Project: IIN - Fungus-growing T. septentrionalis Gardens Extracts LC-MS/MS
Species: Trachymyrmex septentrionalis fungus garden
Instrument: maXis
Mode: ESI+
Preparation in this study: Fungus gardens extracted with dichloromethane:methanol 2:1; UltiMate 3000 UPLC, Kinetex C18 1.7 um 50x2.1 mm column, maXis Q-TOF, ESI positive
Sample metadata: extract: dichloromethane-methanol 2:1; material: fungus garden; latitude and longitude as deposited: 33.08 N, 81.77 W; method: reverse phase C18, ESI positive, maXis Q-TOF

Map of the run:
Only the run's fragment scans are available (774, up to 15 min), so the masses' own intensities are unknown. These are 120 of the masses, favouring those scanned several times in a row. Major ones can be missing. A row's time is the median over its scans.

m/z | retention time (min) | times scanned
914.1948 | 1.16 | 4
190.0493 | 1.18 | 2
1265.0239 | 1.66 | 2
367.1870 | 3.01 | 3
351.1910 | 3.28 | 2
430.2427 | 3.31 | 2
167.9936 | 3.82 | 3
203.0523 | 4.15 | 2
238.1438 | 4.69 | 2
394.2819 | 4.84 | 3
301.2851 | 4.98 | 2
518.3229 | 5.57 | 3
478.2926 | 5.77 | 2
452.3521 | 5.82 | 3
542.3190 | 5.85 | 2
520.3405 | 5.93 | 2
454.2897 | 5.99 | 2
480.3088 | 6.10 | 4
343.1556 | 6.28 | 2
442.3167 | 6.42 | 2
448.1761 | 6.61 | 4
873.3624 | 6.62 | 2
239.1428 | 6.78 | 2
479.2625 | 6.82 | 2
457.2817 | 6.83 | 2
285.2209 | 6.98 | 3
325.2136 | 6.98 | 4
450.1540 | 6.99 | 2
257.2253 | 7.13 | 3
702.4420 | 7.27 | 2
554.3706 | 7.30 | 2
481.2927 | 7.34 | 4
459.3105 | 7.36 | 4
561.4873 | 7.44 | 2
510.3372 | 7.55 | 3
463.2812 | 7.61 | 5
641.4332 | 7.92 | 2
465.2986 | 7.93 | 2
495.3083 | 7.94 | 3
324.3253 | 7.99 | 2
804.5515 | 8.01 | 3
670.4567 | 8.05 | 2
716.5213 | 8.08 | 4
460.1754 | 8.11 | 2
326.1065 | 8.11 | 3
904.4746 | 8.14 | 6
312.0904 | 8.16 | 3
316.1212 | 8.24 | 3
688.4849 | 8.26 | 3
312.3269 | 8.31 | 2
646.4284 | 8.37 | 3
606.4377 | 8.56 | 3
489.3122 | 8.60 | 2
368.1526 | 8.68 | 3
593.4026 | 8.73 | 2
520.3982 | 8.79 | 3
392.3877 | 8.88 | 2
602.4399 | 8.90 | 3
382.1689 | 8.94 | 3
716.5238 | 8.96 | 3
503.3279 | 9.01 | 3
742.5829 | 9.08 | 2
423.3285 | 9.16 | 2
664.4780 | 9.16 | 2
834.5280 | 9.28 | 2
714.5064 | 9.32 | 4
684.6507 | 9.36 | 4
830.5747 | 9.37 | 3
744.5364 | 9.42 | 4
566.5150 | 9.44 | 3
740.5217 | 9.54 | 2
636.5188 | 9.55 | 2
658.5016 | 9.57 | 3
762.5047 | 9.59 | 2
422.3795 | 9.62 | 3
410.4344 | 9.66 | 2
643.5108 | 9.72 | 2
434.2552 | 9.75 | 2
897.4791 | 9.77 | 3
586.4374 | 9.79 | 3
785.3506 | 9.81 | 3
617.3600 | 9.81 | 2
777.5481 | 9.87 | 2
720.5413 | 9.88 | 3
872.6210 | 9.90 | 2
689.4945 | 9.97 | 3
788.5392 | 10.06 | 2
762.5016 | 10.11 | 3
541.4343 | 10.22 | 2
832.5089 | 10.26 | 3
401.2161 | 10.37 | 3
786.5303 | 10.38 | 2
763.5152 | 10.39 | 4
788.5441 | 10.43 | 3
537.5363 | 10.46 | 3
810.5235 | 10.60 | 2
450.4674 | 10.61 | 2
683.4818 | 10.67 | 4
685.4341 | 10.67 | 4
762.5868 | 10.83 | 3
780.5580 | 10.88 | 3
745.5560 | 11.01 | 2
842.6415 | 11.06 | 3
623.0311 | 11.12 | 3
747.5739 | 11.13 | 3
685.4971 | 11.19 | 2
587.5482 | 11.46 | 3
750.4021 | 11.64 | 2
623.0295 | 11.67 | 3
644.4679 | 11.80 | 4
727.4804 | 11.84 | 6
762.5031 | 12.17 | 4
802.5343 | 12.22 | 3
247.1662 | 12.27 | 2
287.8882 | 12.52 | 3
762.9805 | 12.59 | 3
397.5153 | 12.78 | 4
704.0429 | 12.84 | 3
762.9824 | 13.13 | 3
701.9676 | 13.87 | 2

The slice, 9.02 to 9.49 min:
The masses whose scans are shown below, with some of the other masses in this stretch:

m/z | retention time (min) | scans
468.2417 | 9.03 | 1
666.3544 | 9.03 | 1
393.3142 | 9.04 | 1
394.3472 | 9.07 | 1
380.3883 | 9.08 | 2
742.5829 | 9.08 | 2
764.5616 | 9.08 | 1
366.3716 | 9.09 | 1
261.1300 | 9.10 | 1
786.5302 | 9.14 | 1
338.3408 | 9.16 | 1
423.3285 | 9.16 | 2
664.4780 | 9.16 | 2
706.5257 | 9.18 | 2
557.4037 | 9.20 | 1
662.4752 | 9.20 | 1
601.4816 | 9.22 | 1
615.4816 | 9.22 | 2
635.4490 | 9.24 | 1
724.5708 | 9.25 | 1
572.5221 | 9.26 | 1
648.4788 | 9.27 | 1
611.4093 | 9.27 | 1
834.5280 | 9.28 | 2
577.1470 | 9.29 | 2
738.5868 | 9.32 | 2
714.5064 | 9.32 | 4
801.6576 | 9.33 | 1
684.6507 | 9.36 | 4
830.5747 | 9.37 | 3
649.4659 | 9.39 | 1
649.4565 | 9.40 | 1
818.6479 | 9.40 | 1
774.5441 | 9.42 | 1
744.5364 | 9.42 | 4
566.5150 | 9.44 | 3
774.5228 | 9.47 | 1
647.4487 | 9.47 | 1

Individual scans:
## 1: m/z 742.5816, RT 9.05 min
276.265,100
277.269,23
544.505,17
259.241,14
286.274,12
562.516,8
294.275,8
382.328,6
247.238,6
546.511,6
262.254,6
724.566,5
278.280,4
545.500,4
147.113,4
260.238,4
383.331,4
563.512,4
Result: Composition C42H80NO9+; not identified further. A better scan would help confirm this. Some main peaks are unassigned, so the spectrum may be mixed.

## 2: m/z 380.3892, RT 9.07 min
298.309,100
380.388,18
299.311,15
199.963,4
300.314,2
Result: Ion C25H50NO+, likely [M+H]+ of C25H49NO; structure open. Estimated probability 0.74.
Assigned peaks: 380.388: C25H50NO+ (precursor) | 298.309: C19H40NO+ loss of C6H10

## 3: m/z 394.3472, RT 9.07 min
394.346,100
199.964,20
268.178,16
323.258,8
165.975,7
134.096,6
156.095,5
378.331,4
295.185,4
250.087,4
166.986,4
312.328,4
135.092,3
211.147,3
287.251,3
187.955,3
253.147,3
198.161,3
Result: Ion formula probably C28H44N+. A better scan would help confirm this.

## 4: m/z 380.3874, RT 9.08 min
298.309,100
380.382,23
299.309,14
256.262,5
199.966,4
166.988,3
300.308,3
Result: Ion C25H50NO+, likely [M+H]+ of C25H49NO; structure open. Estimated probability 0.72.
Assigned peaks: 298.309: C19H40NO+ loss of C6H10 | 256.262: C16H34NO+ loss of C9H16

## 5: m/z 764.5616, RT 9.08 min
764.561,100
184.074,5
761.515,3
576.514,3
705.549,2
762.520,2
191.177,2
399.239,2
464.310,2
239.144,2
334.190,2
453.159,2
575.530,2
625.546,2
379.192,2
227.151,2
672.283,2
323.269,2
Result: Lipid: PC O-36:6 (C44H78NO7P, [M+H]+).
Assigned peaks: 764.561: C44H79NO7P+ (precursor) | 464.310: C23H47NO6P+ | 379.192: C24H27O4+ | 323.269: C17H40O3P+ | 239.144: C17H19O+

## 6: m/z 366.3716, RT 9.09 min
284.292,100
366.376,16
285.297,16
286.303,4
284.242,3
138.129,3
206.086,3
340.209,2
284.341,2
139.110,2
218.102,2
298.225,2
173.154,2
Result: [M+H]+ of C24H47NO; probably N-cyclohexyloctadecanamide, CCCCCCCCCCCCCCCCCC(=O)NC1CCCCC1 or a near isomer. A better scan would help confirm this. Estimated probability 0.73.
Assigned peaks: 366.376: C24H48NO+ (precursor) | 284.292: C18H38NO+ loss of C6H10

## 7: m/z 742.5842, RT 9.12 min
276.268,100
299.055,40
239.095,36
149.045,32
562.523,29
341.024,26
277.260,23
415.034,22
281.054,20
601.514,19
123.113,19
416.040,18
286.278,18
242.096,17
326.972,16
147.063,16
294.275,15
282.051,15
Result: Ion formula probably C42H80NO9+. Estimated probability 0.58.
Assigned peaks: 601.514: C39H69O4+ | 562.523: C36H68NO3+ loss of C6H12O6 | 276.268: C19H34N+ | 242.096: C18H12N+ | 149.045: C5H9O5+

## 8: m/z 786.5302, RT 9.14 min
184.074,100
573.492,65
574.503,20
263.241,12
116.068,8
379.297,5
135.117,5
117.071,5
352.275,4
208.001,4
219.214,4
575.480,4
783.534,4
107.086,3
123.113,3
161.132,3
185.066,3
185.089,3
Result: A weak lead: PS 36:3, C42H76NO10P, [M+H]+. A better scan would help confirm this. Estimated probability 0.69.
Assigned peaks: 208.001: C5H7NO6P+ | 135.117: C10H15+ | 117.071: C9H9+

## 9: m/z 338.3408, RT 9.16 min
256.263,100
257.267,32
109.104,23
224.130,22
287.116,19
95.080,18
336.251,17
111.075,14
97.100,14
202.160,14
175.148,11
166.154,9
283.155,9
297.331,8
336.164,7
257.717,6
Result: Ion formula probably C22H44NO+.

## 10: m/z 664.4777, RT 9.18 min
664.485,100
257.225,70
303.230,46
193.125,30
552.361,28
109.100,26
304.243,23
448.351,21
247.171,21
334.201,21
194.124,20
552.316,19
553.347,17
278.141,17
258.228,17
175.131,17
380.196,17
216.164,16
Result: Not annotated.

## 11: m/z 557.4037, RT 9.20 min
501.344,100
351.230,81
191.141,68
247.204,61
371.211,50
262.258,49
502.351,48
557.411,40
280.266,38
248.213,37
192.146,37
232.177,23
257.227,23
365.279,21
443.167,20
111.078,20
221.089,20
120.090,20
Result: Precursor loses C4H8 to 501.344.

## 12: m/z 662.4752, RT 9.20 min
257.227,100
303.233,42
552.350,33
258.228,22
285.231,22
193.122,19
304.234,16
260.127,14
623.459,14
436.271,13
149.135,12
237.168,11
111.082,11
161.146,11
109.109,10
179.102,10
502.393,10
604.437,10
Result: Ion formula probably C35H69NO8P+. Estimated probability 0.58.
Assigned peaks: 623.459: C33H68O8P+ loss of C2HN | 604.437: C32H63NO7P+ loss of C3H6O | 303.233: C20H31O2+ | 257.227: C19H29+ | 237.168: C11H25O5+ | 193.122: C12H17O2+

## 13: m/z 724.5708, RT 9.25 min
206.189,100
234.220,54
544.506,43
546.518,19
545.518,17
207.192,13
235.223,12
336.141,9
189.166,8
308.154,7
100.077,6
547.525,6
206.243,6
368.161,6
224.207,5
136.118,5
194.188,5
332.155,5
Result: A weak lead: HexCer 36:3;O2, C42H77NO8, [M+H]+. Estimated probability 0.62.
Assigned peaks: 547.525: C40H67+ | 544.506: C36H66NO2+ loss of C6H12O6 | 336.141: C17H22NO6+ | 234.220: C16H28N+ | 206.189: C14H24N+ | 100.077: C5H10NO+

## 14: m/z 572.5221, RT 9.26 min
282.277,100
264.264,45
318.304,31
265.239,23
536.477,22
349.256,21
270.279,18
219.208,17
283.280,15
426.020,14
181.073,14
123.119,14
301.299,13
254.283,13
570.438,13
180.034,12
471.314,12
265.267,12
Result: Ion formula probably C34H70NO5+.

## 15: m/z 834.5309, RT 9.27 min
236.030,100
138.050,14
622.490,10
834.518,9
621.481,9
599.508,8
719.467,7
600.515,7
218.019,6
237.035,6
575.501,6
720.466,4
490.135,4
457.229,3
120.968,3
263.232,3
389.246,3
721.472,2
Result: Ion C44H78NNaO10P+, likely [M+Na]+ of C44H78NO10P; structure open. Estimated probability 0.71.

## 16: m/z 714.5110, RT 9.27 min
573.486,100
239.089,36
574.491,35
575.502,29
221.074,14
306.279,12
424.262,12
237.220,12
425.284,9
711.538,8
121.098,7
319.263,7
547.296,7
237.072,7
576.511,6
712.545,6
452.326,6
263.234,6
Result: Ion C39H73NO8P+, likely [M+H]+ of C39H72NO8P; structure open. Estimated probability 0.92. Class: Glycerophospholipids. A better scan would help confirm this.
Assigned peaks: 575.502: C37H67O4+ loss of C2H6NO4P | 573.486: C37H65O4+ loss of C2H8NO4P | 425.284: C24H42O4P+ | 424.262: C23H39NO4P+ | 319.263: C21H35O2+ | 306.279: C20H36NO+ | 237.220: C16H29O+

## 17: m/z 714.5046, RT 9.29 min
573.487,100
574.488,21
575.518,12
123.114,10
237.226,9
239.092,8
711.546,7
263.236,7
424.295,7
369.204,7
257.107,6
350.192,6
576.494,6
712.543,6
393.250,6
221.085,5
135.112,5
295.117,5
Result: Fragments are those of a phosphatidylethanolamine. Mass fits PE 34:3, C39H72NO8P, as [M+H]+.
Assigned peaks: 573.487: C37H65O4+ loss of C2H8NO4P | 424.295: C24H43NO3P+ | 263.236: C18H31O+ | 239.092: C12H15O5+

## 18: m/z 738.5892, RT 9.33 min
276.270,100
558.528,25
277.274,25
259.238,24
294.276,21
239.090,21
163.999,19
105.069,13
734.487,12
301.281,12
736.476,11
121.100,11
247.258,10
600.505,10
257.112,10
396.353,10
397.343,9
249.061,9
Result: Probably HexCer 37:3;O2, C43H79NO8, as [M+H]+. Estimated probability 0.81.
Assigned peaks: 558.528: C37H68NO2+ loss of C6H12O6 | 397.343: C28H45O+ | 294.276: C19H36NO+ | 276.270: C19H34N+ | 249.061: C9H13O8+ | 239.090: C12H15O5+ | 121.100: C9H13+ | 105.069: C8H9+

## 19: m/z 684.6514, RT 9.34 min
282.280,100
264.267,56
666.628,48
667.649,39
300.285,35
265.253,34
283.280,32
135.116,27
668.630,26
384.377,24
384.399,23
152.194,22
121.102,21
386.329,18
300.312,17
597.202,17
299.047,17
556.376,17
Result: A weak lead: Cer 42:0;O4, C42H85NO5, [M+H]+.

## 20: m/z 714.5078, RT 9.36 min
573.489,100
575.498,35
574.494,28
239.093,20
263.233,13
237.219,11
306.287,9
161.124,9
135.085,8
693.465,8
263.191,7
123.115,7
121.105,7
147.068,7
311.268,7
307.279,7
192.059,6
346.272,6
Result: [M+H]+ of PE 34:3, C39H72NO8P (rule-based lipid annotation). Only the total of carbons and double bonds is known.
Assigned peaks: 573.489: C37H65O4+ loss of C2H8NO4P | 346.272: C22H36NO2+ | 239.093: C12H15O5+

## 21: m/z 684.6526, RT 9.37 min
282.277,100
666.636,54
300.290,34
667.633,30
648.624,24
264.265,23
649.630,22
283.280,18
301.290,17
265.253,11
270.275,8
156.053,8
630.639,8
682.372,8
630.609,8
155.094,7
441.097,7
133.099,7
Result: Probably Cer 42:0;O4, C42H85NO5, as [M+H]+. Estimated probability 0.75.
Assigned peaks: 666.636: C42H84NO4+ loss of H2O | 648.624: C42H82NO3+ loss of 2 H2O | 301.290: C22H37+ | 300.290: C18H38NO2+ | 282.277: C18H36NO+ | 265.253: C18H33O+

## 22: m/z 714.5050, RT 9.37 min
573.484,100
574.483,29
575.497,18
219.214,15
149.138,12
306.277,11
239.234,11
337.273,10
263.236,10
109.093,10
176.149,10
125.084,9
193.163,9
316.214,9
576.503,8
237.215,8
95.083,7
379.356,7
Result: Level 3: PE 34:3 | C39H72NO8P | [M+H]+.
Assigned peaks: 574.483: C36H64NO4+ loss of C3H9O4P | 573.484: C37H65O4+ loss of C2H8NO4P | 379.356: C25H47O2+ | 337.273: C21H37O3+ | 316.214: C16H30NO5+ | 306.277: C20H36NO+ | 263.236: C18H31O+

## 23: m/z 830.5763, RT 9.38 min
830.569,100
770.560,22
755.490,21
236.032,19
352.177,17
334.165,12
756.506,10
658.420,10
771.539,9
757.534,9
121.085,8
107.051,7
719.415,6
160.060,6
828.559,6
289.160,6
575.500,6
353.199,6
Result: Precursor loses C2H4O2 to 770.560. Fragments with one fitting formula: 121.085 C5H13O3+.

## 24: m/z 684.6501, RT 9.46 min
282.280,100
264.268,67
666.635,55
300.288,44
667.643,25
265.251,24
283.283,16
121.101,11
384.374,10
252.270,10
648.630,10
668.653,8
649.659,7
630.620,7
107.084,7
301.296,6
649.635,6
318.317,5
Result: A weak lead: Cer 42:0;O4, C42H85NO5, [M+H]+. Estimated probability 0.52.
Assigned peaks: 666.635: C42H84NO4+ loss of H2O | 648.630: C42H82NO3+ loss of 2 H2O | 630.620: C42H80NO2+ loss of 3 H2O | 318.317: C22H40N+ | 300.288: C18H38NO2+ | 282.280: C18H36NO+ | 265.251: C18H33O+ | 264.268: C18H34N+ | 252.270: C17H34N+ | 121.101: C9H13+ | 107.084: C8H11+

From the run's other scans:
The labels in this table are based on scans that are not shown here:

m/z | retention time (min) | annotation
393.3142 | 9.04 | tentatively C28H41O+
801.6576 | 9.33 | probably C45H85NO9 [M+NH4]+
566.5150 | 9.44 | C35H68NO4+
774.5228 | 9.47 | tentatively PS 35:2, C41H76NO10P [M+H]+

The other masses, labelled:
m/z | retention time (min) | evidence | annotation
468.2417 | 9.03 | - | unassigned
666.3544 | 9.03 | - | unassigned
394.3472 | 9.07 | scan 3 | tentatively C28H44N+
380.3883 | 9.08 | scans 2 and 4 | probably C25H49NO [M+H]+
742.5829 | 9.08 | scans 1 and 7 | probably C42H80NO9+ (the spectrum may be mixed)
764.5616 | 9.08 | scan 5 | PC O-36:6, C44H78NO7P [M+H]+
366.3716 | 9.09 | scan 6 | likely N-cyclohexyloctadecanamide or an isomer, C24H47NO [M+H]+, usually a lab contaminant
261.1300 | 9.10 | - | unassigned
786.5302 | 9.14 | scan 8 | tentatively PS 36:3, C42H76NO10P [M+H]+
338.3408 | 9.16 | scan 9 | tentatively C22H44NO+
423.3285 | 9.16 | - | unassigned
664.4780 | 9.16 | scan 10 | unassigned
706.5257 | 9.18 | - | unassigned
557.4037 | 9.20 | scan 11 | unassigned
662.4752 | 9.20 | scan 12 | tentatively C35H69NO8P+
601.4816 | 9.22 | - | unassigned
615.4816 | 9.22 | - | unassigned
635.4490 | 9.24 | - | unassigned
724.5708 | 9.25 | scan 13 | tentatively HexCer 36:3;O2, C42H77NO8 [M+H]+
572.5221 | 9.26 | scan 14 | tentatively C34H70NO5+
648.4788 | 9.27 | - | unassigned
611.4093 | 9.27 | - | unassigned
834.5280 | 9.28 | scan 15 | probably C44H78NO10P [M+Na]+
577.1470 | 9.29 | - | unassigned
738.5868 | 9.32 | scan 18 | likely HexCer 37:3;O2, C43H79NO8 [M+H]+
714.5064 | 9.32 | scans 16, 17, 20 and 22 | PE 34:3, C39H72NO8P [M+H]+
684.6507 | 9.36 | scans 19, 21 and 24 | likely Cer 42:0;O4, C42H85NO5 [M+H]+
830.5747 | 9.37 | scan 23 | unassigned
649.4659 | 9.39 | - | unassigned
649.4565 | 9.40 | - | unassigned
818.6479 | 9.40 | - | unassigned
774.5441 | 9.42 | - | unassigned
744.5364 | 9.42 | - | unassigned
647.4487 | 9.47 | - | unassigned